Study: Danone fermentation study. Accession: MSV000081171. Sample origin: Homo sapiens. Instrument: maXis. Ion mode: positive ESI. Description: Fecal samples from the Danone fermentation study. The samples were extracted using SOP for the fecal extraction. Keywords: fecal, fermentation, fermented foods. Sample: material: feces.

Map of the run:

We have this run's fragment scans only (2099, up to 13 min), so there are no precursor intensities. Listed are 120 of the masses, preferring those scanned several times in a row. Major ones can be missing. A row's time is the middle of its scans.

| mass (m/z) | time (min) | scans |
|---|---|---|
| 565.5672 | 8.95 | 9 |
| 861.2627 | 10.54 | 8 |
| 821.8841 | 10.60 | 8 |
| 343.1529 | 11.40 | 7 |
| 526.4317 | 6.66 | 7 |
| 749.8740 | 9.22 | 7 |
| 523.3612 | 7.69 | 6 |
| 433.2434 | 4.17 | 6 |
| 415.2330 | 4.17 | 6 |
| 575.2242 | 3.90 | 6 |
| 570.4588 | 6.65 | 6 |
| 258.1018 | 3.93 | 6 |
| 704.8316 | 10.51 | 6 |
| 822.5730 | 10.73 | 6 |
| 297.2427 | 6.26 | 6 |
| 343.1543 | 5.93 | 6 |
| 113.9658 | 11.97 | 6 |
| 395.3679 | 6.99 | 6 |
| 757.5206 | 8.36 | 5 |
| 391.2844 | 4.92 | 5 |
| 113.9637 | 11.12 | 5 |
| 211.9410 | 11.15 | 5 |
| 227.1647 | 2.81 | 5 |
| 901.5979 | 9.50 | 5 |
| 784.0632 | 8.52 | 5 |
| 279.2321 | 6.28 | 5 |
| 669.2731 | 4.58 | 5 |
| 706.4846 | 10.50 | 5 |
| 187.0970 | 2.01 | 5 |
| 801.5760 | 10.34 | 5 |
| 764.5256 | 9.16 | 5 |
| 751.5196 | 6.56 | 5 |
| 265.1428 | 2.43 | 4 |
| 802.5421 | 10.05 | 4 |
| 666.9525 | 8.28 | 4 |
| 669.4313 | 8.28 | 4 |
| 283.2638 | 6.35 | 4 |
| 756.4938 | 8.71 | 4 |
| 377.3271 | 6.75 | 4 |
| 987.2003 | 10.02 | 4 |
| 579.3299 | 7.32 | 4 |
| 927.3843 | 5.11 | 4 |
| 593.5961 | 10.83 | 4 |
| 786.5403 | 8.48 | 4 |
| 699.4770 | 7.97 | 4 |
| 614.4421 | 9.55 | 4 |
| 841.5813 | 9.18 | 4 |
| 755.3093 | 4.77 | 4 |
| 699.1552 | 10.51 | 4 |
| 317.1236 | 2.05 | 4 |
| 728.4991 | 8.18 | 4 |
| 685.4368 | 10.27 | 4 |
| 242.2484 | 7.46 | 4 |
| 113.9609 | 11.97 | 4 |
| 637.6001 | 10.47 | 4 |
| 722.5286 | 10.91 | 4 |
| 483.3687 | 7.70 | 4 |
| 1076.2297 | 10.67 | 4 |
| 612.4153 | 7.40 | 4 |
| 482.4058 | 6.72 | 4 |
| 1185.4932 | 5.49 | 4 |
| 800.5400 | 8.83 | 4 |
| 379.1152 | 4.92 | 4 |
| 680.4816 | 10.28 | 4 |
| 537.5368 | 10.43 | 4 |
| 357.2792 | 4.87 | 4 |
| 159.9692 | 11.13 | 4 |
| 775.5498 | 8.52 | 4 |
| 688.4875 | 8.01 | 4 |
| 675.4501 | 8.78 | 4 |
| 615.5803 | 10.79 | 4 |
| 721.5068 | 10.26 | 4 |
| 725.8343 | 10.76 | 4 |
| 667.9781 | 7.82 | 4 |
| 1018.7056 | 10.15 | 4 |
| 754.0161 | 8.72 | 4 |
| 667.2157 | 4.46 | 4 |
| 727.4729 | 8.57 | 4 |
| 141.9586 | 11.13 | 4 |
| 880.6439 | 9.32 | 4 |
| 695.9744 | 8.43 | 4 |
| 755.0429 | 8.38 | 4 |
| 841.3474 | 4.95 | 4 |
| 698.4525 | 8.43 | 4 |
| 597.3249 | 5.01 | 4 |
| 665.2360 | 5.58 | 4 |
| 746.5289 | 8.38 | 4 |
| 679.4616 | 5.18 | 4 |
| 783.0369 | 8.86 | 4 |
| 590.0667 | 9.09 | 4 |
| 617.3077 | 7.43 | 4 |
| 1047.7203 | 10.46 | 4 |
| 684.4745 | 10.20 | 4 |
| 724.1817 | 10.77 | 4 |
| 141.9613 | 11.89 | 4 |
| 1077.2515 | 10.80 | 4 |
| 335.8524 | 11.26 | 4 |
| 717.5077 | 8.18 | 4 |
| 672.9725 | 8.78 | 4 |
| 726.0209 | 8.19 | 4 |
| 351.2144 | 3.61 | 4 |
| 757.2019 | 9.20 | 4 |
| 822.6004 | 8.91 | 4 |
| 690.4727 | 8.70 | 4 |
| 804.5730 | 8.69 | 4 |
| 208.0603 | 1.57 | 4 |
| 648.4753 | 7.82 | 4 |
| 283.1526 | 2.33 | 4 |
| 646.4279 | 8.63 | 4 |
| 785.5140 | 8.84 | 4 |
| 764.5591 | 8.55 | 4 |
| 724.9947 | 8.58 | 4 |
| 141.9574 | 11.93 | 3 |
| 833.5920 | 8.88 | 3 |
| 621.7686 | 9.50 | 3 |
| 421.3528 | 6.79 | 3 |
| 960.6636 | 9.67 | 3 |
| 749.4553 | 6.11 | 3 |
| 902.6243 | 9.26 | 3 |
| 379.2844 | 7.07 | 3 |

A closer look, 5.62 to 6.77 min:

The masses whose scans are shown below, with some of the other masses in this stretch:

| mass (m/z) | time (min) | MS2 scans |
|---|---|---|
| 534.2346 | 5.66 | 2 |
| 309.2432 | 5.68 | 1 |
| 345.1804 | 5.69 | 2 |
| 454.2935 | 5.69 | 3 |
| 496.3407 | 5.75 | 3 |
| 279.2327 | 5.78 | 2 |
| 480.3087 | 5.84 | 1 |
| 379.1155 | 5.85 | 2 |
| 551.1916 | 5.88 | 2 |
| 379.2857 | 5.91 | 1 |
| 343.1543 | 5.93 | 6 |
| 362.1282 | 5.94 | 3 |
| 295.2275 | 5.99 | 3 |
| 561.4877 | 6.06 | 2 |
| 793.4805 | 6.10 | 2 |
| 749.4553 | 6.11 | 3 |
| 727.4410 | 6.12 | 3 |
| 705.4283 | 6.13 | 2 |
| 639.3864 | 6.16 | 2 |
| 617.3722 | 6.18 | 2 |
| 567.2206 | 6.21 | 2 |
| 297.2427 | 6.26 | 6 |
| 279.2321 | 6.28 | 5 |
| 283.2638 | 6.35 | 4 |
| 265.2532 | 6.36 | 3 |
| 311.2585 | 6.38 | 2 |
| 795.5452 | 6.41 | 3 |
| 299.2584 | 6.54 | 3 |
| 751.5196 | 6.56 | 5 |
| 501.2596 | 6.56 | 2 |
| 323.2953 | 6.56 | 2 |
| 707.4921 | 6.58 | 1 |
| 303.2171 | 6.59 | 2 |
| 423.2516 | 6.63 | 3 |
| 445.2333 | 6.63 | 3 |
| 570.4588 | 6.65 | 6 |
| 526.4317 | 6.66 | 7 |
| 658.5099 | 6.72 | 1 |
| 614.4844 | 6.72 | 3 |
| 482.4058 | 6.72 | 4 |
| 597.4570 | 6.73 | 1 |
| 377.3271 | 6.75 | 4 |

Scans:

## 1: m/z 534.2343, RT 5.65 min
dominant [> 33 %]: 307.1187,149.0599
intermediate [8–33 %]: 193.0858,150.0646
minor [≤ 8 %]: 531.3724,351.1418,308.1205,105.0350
Likely formula C27H32O10 ([M+NH4]+, ion C27H36NO10+). Likely class: Benzene and substituted derivatives.
Assigned peaks:
m/z 351.1418 C18H23O7+
m/z 307.1187 C16H19O6+
m/z 193.0858 C11H13O3+
m/z 149.0599 C9H9O2+
Candidates for C27H32O10 [M+NH4]+, with the chance of each:
0.20 O=C(CCCC(=O)OCCOCCOC(=O)c1ccccc1)OCCOCCOC(=O)c1ccccc1 (in silico)
0.80 other

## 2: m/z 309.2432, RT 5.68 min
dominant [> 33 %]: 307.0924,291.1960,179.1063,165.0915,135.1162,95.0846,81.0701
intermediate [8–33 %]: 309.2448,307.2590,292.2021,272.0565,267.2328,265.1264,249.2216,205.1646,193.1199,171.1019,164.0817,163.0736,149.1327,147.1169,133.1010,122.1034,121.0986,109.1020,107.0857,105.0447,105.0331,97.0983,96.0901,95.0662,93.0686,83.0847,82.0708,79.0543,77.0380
Ion formula C19H33O3+; adduct and structure open.
Assigned peaks:
m/z 309.2448 precursor
m/z 267.2328 C17H31O2+
m/z 249.2216 C17H29O+
m/z 179.1063 C11H15O2+
m/z 171.1019 C9H15O3+
m/z 165.0915 C10H13O2+
m/z 149.1327 C11H17+
m/z 147.1169 C11H15+
m/z 135.1162 C10H15+
m/z 133.1010 C10H13+
m/z 109.1020 C8H13+
m/z 107.0857 C8H11+
m/z 105.0331 C7H5O+
m/z 95.0846 C7H11+
m/z 83.0847 C6H11+
m/z 81.0701 C6H9+
m/z 79.0543 C6H7+
m/z 77.0380 C6H5+

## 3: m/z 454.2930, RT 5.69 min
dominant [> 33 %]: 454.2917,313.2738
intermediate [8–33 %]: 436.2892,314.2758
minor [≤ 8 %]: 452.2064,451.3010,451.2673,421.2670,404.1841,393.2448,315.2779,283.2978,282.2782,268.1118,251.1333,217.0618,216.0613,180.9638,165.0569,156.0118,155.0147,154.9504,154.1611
[M+H]+ of LPE 16:0, C21H44NO7P (rule-based lipid annotation).
Assigned peaks:
m/z 454.2917 precursor
m/z 313.2738 C19H37O3+
m/z 282.2782 C18H36NO+

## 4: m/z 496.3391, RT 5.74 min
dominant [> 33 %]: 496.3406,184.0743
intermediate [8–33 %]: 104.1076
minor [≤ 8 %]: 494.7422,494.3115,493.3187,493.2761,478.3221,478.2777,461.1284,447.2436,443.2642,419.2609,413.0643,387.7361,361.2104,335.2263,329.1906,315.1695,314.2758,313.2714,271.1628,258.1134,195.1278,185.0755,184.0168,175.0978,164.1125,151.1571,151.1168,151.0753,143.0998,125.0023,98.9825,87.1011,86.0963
Lipid: LPC 16:0 (C24H50NO7P, [M+H]+).
Assigned peaks:
m/z 496.3406 precursor
m/z 184.0743 C5H15NO4P+
m/z 104.1076 C5H14NO+
m/z 86.0963 C5H12N+

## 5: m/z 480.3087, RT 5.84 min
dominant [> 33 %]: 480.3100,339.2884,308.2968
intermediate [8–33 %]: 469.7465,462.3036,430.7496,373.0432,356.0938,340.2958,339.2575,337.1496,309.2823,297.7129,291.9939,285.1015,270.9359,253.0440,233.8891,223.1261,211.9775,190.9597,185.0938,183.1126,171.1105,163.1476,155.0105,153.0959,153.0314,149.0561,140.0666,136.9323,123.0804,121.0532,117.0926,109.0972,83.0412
Level 3: LPE 18:1 | C23H46NO7P | [M+H]+.
Assigned peaks:
m/z 480.3100 precursor
m/z 339.2884 C21H39O3+
m/z 185.0938 C6H18O4P+
m/z 163.1476 C12H19+
m/z 155.0105 C3H8O5P+
m/z 153.0314 C4H10O4P+
m/z 123.0804 C8H11O+

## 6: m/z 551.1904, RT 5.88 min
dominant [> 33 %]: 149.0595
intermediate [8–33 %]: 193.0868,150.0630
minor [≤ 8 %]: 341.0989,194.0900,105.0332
Likely formula C30H30O10 ([M+H]+, ion C30H31O10+). Likely class: Benzene and substituted derivatives.
Assigned peaks:
m/z 193.0868 C11H13O3+
m/z 149.0595 C9H9O2+
m/z 105.0332 C7H5O+
Candidates for C30H30O10 [M+H]+, with the chance of each:
0.22 O=C(OCCOCCOC(=O)c1ccccc1C(=O)OCCOCCOC(=O)c1ccccc1)c1ccccc1 (in silico)
0.78 other

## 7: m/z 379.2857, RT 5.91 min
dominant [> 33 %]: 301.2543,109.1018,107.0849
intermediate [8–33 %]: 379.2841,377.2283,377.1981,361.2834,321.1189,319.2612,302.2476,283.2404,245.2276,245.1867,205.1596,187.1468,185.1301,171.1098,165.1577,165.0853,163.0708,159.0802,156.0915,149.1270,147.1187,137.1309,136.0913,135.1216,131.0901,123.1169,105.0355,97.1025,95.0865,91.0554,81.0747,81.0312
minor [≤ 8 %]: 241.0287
Ion formula C23H39O4+; adduct and structure open. A better scan would help confirm this.

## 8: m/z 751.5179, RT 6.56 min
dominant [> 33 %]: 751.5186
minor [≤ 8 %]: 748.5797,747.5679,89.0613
Ion formula C37H76NaO13+; adduct and structure open. Another ion of the same compound would help confirm this.

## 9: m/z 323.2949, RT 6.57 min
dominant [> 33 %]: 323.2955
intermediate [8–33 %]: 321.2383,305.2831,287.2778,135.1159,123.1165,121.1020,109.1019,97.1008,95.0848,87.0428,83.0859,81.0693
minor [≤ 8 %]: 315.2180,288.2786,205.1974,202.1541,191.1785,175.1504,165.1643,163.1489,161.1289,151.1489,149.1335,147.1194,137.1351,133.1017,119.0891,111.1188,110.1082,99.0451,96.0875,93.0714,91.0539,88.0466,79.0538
Ion formula C21H39O2+; adduct and structure open.
Assigned peaks:
m/z 323.2955 precursor
m/z 305.2831 C21H37O+
m/z 191.1785 C14H23+
m/z 165.1643 C12H21+
m/z 163.1489 C12H19+
m/z 151.1489 C11H19+
m/z 135.1159 C10H15+
m/z 133.1017 C10H13+
m/z 123.1165 C9H15+
m/z 121.1020 C9H13+
m/z 109.1019 C8H13+
m/z 97.1008 C7H13+
m/z 95.0848 C7H11+
m/z 91.0539 C7H7+
m/z 83.0859 C6H11+
m/z 81.0693 C6H9+
m/z 79.0538 C6H7+

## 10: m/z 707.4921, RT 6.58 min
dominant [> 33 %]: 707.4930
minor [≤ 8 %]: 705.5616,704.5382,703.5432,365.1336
Tentative composition C35H72NaO12+. Another ion of the same compound would help confirm this.

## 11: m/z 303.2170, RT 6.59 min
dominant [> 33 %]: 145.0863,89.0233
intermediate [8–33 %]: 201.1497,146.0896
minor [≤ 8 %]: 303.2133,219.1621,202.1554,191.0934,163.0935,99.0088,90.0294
[M+H]+ of C16H30O5, probably dibutyl 2-butoxybutanedioate, CCCCOC(=O)CC(OCCCC)C(=O)OCCCC.
Assigned peaks:
m/z 303.2133 precursor
m/z 145.0863 C7H13O3+
m/z 89.0233 C3H5O3+
Candidates for C16H30O5 [M+H]+, with the chance of each:
0.72 dibutyl 2-butoxybutanedioate, CCCCOC(=O)CC(OCCCC)C(=O)OCCCC
0.03 bis(2-methylpropyl) 2-(2-methylpropoxy)butanedioate, CC(C)COC(=O)CC(OCC(C)C)C(=O)OCC(C)C
0.25 other

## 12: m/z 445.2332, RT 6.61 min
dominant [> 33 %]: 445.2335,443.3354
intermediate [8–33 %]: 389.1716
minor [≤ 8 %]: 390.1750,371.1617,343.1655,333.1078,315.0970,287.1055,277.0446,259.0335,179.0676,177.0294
Tentative composition C20H39NaO7P+.

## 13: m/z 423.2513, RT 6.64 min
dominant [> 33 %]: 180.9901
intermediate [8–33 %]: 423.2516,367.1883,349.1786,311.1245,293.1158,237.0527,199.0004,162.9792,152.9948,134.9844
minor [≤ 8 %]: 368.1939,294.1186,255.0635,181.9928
[M+H]+ of C20H39O7P, probably dibutyl 2-dibutoxyphosphorylbutanedioate, CCCCOC(=O)CC(C(=O)OCCCC)P(=O)(OCCCC)OCCCC.
Assigned peaks:
m/z 423.2516 precursor
m/z 367.1883 C16H32O7P+
m/z 349.1786 C16H30O6P+
m/z 311.1245 C12H24O7P+
m/z 293.1158 C12H22O6P+
m/z 255.0635 C8H16O7P+
m/z 237.0527 C8H14O6P+
m/z 199.0004 C4H8O7P+
m/z 180.9901 C4H6O6P+
m/z 162.9792 C4H4O5P+
m/z 152.9948 C3H6O5P+
m/z 134.9844 C3H4O4P+
Candidates for C20H39O7P [M+H]+, with the chance of each:
0.76 dibutyl 2-dibutoxyphosphorylbutanedioate, CCCCOC(=O)CC(C(=O)OCCCC)P(=O)(OCCCC)OCCCC
0.24 other

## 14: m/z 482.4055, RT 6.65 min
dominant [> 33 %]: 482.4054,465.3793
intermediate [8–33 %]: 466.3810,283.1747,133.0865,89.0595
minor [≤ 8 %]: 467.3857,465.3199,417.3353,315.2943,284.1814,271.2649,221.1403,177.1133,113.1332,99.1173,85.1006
Likely formula C25H52O7 ([M+NH4]+, ion C25H56NO7+). Likely class: Organooxygen compounds.
Assigned peaks:
m/z 482.4054 precursor
m/z 465.3793 C25H53O7+
m/z 283.1747 C12H27O7+
m/z 85.1006 C6H13+
Candidates for C25H52O7 [M+NH4]+, with the chance of each:
0.33 CCCCCCCCCCCCCOCCOCCOCCOCCOCCOCCO
0.15 CC(C)CCCCCCCCCCOCCOCCOCCOCCOCCOCCO
0.52 other

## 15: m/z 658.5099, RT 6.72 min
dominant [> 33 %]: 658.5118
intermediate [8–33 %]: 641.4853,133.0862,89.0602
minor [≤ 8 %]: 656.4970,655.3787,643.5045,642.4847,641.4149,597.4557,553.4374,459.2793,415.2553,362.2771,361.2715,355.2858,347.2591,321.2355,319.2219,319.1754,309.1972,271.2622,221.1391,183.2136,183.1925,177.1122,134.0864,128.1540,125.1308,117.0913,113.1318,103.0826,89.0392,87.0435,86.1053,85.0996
[M+NH4]+ of C33H68O11; a weak lead is C13-Alcohol-10-ethoxylate, CCCCCCCCCCCCCOCCOCCOCCOCCOCCOCCOCCOCCOCCOCCO or something close to it. Likely class: Organooxygen compounds.
Assigned peaks:
m/z 658.5118 precursor
m/z 641.4853 C33H69O11+
m/z 597.4557 C31H65O10+
m/z 459.2793 C20H43O11+
m/z 415.2553 C18H39O10+
m/z 361.2715 C23H37O3+
m/z 355.2858 C21H39O4+
m/z 347.2591 C22H35O3+
m/z 319.1754 C15H27O7+
m/z 271.2622 C17H35O2+
m/z 221.1391 C10H21O5+
m/z 177.1122 C8H17O4+
m/z 133.0862 C6H13O3+
m/z 117.0913 C6H13O2+
m/z 113.1318 C8H17+
m/z 89.0602 C4H9O2+
m/z 89.0392 C7H5+
m/z 87.0435 C4H7O2+
Candidates for C33H68O11 [M+NH4]+, with the chance of each:
0.40 C13-Alcohol-10-ethoxylate, CCCCCCCCCCCCCOCCOCCOCCOCCOCCOCCOCCOCCOCCOCCO
0.07 CC(C)CCCCCCCCCCOCCOCCOCCOCCOCCOCCOCCOCCOCCOCCO
0.53 other

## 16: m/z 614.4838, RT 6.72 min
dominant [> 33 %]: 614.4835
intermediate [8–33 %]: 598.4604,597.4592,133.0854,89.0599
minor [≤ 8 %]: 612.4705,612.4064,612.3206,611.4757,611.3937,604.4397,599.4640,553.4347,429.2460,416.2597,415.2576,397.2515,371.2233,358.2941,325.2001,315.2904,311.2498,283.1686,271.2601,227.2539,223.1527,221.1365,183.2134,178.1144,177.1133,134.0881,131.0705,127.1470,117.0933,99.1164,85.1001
Tentative composition C31H68NO10+. Another ion of the same compound would help confirm this.
Assigned peaks:
m/z 614.4835 precursor
m/z 597.4592 C31H65O10+
m/z 325.2001 C18H29O5+
m/z 315.2904 C19H39O3+
m/z 133.0854 C6H13O3+
m/z 131.0705 C6H11O3+
m/z 99.1164 C7H15+
m/z 89.0599 C4H9O2+
m/z 85.1001 C6H13+

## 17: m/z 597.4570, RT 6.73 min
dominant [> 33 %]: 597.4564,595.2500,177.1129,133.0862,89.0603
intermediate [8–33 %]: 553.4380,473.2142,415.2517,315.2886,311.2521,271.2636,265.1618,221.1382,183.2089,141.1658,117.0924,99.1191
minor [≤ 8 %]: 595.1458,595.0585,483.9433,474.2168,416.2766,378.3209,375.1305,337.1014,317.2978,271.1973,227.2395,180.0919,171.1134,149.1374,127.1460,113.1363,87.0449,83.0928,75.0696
Tentative composition C31H65O10+. A better scan would help confirm this.
Assigned peaks:
m/z 597.4564 precursor
m/z 415.2517 C18H39O10+
m/z 315.2886 C19H39O3+
m/z 271.2636 C17H35O2+
m/z 221.1382 C10H21O5+
m/z 177.1129 C8H17O4+
m/z 133.0862 C6H13O3+
m/z 89.0603 C4H9O2+
m/z 87.0449 C4H7O2+
Candidates for C31H64O10 [M+H]+, with the chance of each:
0.08 CCCCCCCCCCCCCOCCOCCOCCOCCOCCOCCOCCOCCOCCO
0.03 CCCCCCCC(CCCCC)OCCOCCOCCOCCOCCOCCOCCOCCOCCO
0.89 other

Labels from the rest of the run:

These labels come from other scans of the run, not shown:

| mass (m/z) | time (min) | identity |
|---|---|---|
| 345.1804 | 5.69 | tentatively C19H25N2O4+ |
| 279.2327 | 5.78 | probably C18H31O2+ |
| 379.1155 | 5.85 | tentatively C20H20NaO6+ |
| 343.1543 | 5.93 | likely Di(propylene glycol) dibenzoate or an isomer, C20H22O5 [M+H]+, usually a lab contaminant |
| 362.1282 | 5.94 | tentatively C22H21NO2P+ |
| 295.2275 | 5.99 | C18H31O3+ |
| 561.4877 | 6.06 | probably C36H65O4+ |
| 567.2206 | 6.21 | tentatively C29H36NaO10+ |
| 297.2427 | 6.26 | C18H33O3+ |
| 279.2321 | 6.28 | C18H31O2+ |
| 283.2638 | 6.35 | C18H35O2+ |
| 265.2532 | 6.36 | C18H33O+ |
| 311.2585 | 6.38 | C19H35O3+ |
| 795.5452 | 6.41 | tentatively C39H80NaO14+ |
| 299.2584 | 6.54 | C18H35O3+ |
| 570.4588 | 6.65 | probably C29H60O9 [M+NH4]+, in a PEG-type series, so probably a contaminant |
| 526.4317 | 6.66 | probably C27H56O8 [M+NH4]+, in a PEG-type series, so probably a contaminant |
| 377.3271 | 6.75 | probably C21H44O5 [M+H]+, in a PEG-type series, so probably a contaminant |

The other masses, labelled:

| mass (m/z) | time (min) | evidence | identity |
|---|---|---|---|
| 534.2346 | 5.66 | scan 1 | probably C27H32O10 [M+NH4]+ |
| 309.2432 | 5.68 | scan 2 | C19H33O3+ |
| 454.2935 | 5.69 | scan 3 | LPE 16:0, C21H44NO7P [M+H]+ |
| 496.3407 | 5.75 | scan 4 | LPC 16:0, C24H50NO7P [M+H]+ |
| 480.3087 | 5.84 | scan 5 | LPE 18:1, C23H46NO7P [M+H]+ |
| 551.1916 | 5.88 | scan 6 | probably C30H30O10 [M+H]+ |
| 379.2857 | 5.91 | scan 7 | probably C23H39O4+ |
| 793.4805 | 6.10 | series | likely a PEG-type polymer or detergent, in a series 44.026 Da apart in neutral mass |
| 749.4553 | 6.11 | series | likely a PEG-type polymer or detergent, in a series 44.026 Da apart in neutral mass |
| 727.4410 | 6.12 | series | likely a PEG-type polymer or detergent, in a series 44.026 Da apart in neutral mass |
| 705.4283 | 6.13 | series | likely a PEG-type polymer or detergent, in a series 44.026 Da apart in neutral mass |
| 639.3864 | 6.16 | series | likely a PEG-type polymer or detergent, in a series 44.026 Da apart in neutral mass |
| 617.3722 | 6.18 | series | likely a PEG-type polymer or detergent, in a series 44.026 Da apart in neutral mass |
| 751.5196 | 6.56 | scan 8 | probably C37H76NaO13+ |
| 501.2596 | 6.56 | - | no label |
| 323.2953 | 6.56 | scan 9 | C21H39O2+ |
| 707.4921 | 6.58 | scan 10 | tentatively C35H72NaO12+ |
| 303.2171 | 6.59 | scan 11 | likely dibutyl 2-butoxybutanedioate, C16H30O5 [M+H]+, usually a lab contaminant |
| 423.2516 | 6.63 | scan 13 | likely dibutyl 2-dibutoxyphosphorylbutanedioate, C20H39O7P [M+H]+, usually a lab contaminant |
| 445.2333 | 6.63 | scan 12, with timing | probably [M+Na]+ of the molecule that gives 423.2516 (likely dibutyl 2-dibutoxyphosphorylbutanedioate), usually a lab contaminant |
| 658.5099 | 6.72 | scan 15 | tentatively C13-Alcohol-10-ethoxylate or an isomer, C33H68O11 [M+NH4]+, usually a lab contaminant |
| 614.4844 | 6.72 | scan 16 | tentatively C31H68NO10+, in a PEG-type series, so probably a contaminant |
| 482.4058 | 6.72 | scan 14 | probably C25H52O7 [M+NH4]+, in a PEG-type series, so probably a contaminant |
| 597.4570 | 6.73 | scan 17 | tentatively C31H65O10+ |

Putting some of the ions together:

- At 6.63 min, 2 masses probably come from one molecule, likely dibutyl 2-dibutoxyphosphorylbutanedioate (C20H39O7P), usually a lab contaminant: 423.2516 [M+H]+ and 445.2333 [M+Na]+.